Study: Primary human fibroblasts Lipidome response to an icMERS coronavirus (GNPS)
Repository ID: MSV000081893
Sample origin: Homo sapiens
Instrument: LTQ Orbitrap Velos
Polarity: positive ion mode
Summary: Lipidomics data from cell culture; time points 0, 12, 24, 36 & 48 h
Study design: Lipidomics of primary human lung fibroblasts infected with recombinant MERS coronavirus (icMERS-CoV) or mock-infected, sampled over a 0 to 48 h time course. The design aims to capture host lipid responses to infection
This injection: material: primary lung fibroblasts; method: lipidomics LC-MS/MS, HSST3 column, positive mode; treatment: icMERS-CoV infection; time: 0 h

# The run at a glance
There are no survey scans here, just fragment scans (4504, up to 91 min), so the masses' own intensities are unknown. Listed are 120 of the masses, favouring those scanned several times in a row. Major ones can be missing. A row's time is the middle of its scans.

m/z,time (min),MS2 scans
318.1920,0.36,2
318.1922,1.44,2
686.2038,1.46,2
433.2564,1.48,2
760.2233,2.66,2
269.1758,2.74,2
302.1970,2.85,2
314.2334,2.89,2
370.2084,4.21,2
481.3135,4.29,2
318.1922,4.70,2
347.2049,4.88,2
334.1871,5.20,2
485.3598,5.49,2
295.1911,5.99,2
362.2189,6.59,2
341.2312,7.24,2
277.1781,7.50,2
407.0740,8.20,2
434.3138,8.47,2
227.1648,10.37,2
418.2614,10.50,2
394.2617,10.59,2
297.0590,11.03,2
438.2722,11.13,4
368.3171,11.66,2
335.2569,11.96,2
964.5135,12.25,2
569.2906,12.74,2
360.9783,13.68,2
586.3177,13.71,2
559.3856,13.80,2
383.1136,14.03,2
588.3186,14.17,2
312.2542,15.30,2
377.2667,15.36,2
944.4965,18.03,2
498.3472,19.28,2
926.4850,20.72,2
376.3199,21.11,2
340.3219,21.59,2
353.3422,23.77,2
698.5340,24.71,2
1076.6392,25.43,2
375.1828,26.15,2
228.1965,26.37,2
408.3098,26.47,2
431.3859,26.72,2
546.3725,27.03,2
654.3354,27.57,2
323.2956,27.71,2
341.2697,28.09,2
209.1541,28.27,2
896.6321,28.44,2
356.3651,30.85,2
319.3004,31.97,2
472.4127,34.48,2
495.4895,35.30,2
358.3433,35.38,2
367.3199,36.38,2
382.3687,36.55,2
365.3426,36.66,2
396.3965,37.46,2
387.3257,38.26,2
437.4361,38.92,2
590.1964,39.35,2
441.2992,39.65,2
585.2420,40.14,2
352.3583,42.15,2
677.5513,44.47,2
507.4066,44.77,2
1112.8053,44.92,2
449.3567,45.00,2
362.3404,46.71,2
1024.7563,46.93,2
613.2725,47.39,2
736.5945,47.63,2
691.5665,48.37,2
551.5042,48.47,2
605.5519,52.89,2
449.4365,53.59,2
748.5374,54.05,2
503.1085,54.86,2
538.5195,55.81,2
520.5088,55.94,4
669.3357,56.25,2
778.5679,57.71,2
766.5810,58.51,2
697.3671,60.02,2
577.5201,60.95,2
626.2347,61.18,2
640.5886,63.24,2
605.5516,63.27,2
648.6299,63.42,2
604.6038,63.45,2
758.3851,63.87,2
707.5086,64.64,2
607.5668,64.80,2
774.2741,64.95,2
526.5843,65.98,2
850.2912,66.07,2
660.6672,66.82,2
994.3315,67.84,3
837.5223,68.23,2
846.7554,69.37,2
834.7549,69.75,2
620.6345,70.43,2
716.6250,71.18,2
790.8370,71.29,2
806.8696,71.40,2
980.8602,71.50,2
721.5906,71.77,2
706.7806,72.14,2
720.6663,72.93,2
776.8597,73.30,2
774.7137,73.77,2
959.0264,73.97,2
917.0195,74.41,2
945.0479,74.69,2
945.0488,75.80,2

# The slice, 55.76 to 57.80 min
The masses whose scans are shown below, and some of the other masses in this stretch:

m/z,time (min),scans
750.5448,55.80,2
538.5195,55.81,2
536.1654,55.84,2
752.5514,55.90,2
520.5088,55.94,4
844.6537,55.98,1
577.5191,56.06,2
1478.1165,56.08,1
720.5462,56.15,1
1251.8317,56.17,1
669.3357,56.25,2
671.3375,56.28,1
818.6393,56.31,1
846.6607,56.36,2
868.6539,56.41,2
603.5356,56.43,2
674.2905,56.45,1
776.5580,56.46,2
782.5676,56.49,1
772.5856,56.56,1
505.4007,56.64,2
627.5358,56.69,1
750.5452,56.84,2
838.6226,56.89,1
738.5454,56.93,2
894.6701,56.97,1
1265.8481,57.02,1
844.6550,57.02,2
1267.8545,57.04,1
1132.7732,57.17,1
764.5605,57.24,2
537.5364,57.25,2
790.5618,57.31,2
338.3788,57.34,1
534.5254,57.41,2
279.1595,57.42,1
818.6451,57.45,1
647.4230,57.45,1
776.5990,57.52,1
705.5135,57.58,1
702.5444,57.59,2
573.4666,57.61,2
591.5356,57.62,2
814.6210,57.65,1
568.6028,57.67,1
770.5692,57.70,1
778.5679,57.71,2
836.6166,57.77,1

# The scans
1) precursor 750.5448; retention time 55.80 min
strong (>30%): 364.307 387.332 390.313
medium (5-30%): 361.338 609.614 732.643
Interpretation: Composition C43H77NO7P+; not identified further. A better scan would help confirm this.

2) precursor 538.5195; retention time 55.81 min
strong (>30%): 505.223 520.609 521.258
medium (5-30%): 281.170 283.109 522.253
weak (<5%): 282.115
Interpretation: Tentative composition C34H68NO3+. Much of the strong signal is not assigned to this ion.

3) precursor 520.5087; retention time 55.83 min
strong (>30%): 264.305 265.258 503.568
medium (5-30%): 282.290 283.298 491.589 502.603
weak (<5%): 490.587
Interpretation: Composition C34H66NO2+; not identified further. A better scan would help confirm this. Much of the strong signal is not assigned to this ion.

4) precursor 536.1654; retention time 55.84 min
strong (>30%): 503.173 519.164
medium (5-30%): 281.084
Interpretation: Likely siloxane background ion. A better scan would help confirm this.

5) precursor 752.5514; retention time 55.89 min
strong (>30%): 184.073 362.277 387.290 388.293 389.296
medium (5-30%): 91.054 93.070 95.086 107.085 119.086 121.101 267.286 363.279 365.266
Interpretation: Small ions: 121.101 C9H13+, 119.086 C9H11+, 107.085 C8H11+, 95.086 C7H11+, 93.070 C7H9+, 91.054 C7H7+.

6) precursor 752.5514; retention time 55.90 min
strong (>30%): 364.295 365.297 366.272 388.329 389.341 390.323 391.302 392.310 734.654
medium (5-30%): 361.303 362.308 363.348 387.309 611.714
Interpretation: Tentative composition C43H77NO7P+. The selected precursor is its M+2 isotope peak.

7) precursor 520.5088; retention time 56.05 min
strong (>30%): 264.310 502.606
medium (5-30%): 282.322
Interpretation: Composition C34H66NO2+; not identified further. A better scan would help confirm this. Much of the strong signal is not assigned to this ion.

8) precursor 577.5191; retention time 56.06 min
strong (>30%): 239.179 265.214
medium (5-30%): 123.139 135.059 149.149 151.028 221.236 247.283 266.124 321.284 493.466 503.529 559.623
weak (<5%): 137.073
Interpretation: Composition C37H69O4+; not identified further. A better scan would help confirm this.

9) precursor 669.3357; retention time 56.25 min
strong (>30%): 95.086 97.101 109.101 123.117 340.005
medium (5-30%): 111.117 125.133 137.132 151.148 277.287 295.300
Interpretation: Small ions: 151.148 C11H19+, 137.132 C10H17+, 125.133 C9H17+, 123.117 C9H15+, 111.117 C8H15+, 109.101 C8H13+, 97.101 C7H13+, 95.086 C7H11+.

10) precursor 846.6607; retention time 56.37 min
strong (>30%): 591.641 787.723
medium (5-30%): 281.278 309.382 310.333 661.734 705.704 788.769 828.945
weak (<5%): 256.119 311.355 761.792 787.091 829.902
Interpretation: Tentative composition C54H88NO6+. A better scan would help confirm this.

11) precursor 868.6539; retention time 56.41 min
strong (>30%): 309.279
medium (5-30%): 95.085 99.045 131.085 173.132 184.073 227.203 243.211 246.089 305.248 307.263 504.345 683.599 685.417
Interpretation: Small ions: 131.085 C10H11+, 99.045 C5H7O2+, 95.085 C7H11+.

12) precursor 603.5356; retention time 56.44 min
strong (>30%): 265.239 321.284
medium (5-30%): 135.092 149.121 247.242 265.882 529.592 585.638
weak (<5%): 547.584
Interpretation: Tentative composition C39H71O4+.

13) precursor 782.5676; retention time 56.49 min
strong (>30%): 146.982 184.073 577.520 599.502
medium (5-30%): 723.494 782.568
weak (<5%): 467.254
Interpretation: [M+Na]+ of PC 34:1, C42H82NO8P.
Peak formulas, by exact mass:
m/z 146.982 C2H5NaO4P+
m/z 467.254 C23H41NaO6P+
m/z 723.494 C39H73NaO8P+ (loss of C3H9N)
m/z 782.568 C42H82NNaO8P+ (precursor)

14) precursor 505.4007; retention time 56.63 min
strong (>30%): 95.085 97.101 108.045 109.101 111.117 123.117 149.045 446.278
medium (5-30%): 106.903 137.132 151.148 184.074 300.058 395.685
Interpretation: Small ions: 151.148 C11H19+, 137.132 C10H17+, 123.117 C9H15+, 111.117 C8H15+, 109.101 C8H13+, 97.101 C7H13+, 95.085 C7H11+. Ranked ion formulas (unconfirmed): C30H53N2O4+ 0.44.

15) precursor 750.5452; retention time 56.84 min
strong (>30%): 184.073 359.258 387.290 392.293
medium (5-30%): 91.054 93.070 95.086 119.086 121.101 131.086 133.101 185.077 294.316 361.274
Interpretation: Composition C43H77NO7P+; not identified further.
Peak formulas, by exact mass:
m/z 91.054 C7H7+
m/z 93.070 C7H9+
m/z 95.086 C7H11+
m/z 119.086 C9H11+
m/z 121.101 C9H13+
m/z 131.086 C10H11+
m/z 133.101 C10H13+
m/z 184.073 C5H15NO4P+
m/z 294.316 C20H40N+
m/z 359.258 C23H35O3+
m/z 361.274 C23H37O3+
m/z 387.290 C25H39O3+
m/z 392.293 C20H43NO4P+

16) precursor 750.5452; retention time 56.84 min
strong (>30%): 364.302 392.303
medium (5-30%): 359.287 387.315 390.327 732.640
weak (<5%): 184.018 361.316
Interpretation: Tentative composition C43H77NO7P+.

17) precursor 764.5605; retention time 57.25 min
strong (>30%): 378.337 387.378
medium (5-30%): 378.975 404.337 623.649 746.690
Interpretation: Likely formula C44H80NO8P ([M+H-H2O]+, ion C44H79NO7P+).
Peak formulas, by exact mass:
m/z 378.337 C24H44NO2+

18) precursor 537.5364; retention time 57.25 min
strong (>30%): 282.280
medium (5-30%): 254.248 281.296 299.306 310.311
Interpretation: Likely formula C34H68N2O2 ([M+H]+, ion C34H69N2O2+).
Peak formulas, by exact mass:
m/z 254.248 C16H32NO+
m/z 281.296 C18H37N2+
m/z 282.280 C18H36NO+
m/z 299.306 C18H39N2O+
m/z 310.311 C20H40NO+

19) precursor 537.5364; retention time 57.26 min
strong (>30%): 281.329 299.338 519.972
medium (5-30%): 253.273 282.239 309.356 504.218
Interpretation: Composition C34H69N2O2+; not identified further. A better scan would help confirm this. Much of the strong signal is not assigned to this ion.

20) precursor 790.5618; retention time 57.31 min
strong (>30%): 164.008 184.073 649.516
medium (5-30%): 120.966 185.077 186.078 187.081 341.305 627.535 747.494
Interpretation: Tentative composition C42H81NO10P+. A better scan would help confirm this.
Peak formulas, by exact mass:
m/z 184.073 C5H15NO4P+
m/z 341.305 C21H41O3+
m/z 627.535 C41H71O4+
m/z 649.516 C36H74O7P+

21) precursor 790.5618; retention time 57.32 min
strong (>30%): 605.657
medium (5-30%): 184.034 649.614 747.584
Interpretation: Tentative composition C42H81NO10P+. A better scan would help confirm this. Much of the strong signal is not assigned to this ion.

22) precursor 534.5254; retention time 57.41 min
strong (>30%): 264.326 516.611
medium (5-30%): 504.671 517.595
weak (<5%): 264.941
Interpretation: Composition C35H68NO2+; not identified further. A better scan would help confirm this. Much of the strong signal is not assigned to this ion.

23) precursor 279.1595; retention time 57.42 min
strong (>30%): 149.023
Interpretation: [M+H]+ of C16H22O4; a weak lead is Dibutyl phthalate, CCCCOC(=O)c1ccccc1C(=O)OCCCC or something close to it.
Peak formulas, by exact mass:
m/z 149.023 C8H5O3+

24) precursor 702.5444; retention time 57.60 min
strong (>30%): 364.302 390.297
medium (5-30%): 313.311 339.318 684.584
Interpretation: Composition C39H77NO7P+; not identified further. Likely class: Glycerophospholipids. A better scan would help confirm this.
Peak formulas, by exact mass:
m/z 313.311 C20H41O2+
m/z 364.302 C26H38N+

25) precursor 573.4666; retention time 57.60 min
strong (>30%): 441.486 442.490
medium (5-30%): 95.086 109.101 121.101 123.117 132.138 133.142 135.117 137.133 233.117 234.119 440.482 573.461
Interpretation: Small ions: 137.133 C10H17+, 135.117 C10H15+, 132.138 C7H18NO+, 123.117 C9H15+, 121.101 C9H13+, 109.101 C8H13+, 95.086 C7H11+.

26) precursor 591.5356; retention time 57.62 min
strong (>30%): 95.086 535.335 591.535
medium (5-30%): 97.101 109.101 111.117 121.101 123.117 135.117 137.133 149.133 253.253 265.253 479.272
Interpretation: Composition C38H71O4+; not identified further.
Peak formulas, by exact mass:
m/z 95.086 C7H11+
m/z 97.101 C7H13+
m/z 109.101 C8H13+
m/z 111.117 C8H15+
m/z 121.101 C9H13+
m/z 123.117 C9H15+
m/z 135.117 C10H15+
m/z 137.133 C10H17+
m/z 149.133 C11H17+
m/z 253.253 C17H33O+
m/z 265.253 C18H33O+
m/z 591.535 C38H71O4+ (precursor)

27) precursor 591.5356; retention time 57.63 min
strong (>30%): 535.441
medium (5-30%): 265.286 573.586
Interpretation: Composition C38H71O4+; not identified further. A better scan would help confirm this. Much of the strong signal is not assigned to this ion.

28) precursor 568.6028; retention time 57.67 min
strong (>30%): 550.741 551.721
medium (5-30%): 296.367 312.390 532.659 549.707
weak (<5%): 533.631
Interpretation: Tentative composition C37H78NO2+. A better scan would help confirm this.

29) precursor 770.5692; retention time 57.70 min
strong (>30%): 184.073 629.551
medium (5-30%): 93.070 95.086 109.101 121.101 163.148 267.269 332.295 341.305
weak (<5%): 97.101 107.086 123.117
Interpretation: Composition C43H81NO8P+; not identified further. Likely class: Glycerophospholipids.
Peak formulas, by exact mass:
m/z 93.070 C7H9+
m/z 95.086 C7H11+
m/z 97.101 C7H13+
m/z 107.086 C8H11+
m/z 109.101 C8H13+
m/z 121.101 C9H13+
m/z 123.117 C9H15+
m/z 163.148 C12H19+
m/z 184.073 C5H15NO4P+
m/z 267.269 C18H35O+
m/z 332.295 C22H38NO+
m/z 341.305 C21H41O3+
m/z 629.551 C41H73O4+

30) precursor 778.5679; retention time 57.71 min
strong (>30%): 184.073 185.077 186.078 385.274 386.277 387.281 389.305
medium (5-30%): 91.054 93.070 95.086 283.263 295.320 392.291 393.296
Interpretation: Small ions: 95.086 C7H11+, 93.070 C7H9+, 91.054 C7H7+.

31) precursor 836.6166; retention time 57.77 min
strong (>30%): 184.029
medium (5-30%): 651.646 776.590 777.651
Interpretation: Tentative composition C48H87NO8P+.
Peak formulas, by exact mass:
m/z 184.029 C8H9O3P+•
m/z 651.646 C46H83O+

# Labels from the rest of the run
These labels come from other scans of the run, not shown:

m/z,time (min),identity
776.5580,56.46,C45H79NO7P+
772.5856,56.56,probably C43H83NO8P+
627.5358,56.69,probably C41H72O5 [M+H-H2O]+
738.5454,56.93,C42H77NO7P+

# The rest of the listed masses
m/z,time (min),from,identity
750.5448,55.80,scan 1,probably C43H77NO7P+
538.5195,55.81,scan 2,tentatively C34H68NO3+ (the spectrum may be mixed)
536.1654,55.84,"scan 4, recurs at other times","probably a siloxane background ion (perhaps background, or a peak's tail)"
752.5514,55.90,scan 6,perhaps an isotope peak of C43H77NO7P+
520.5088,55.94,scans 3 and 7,probably C34H66NO2+ (the spectrum may be mixed)
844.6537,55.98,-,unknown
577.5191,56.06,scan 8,probably C37H69O4+
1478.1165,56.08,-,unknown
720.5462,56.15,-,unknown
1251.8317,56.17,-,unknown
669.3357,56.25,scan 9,unknown
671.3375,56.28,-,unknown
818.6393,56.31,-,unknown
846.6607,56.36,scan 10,tentatively C54H88NO6+
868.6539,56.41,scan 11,unknown
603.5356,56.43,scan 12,tentatively C39H71O4+
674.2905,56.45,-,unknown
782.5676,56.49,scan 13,"PC 34:1, C42H82NO8P [M+Na]+"
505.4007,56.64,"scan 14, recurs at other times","unknown (perhaps background, or a peak's tail)"
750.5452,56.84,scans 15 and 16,C43H77NO7P+
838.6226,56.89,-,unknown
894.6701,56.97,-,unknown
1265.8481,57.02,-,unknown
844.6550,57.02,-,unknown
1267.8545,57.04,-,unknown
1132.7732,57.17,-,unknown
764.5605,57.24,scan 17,probably C44H80NO8P [M+H-H2O]+
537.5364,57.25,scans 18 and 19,probably C34H68N2O2 [M+H]+
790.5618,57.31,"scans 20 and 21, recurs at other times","tentatively C42H81NO10P+ (perhaps background, or a peak's tail)"
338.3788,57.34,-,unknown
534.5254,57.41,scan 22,probably C35H68NO2+ (the spectrum may be mixed)
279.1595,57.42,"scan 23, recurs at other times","tentatively Dibutyl phthalate or an isomer, C16H22O4 [M+H]+, usually a lab contaminant (perhaps background, or a peak's tail)"
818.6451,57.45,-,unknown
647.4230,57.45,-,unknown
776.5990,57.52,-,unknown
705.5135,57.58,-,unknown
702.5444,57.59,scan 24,probably C39H77NO7P+
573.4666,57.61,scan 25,unknown
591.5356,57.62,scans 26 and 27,C38H71O4+
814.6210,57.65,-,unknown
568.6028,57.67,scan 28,tentatively C37H78NO2+
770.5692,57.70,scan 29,C43H81NO8P+
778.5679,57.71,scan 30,unknown
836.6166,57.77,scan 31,tentatively C48H87NO8P+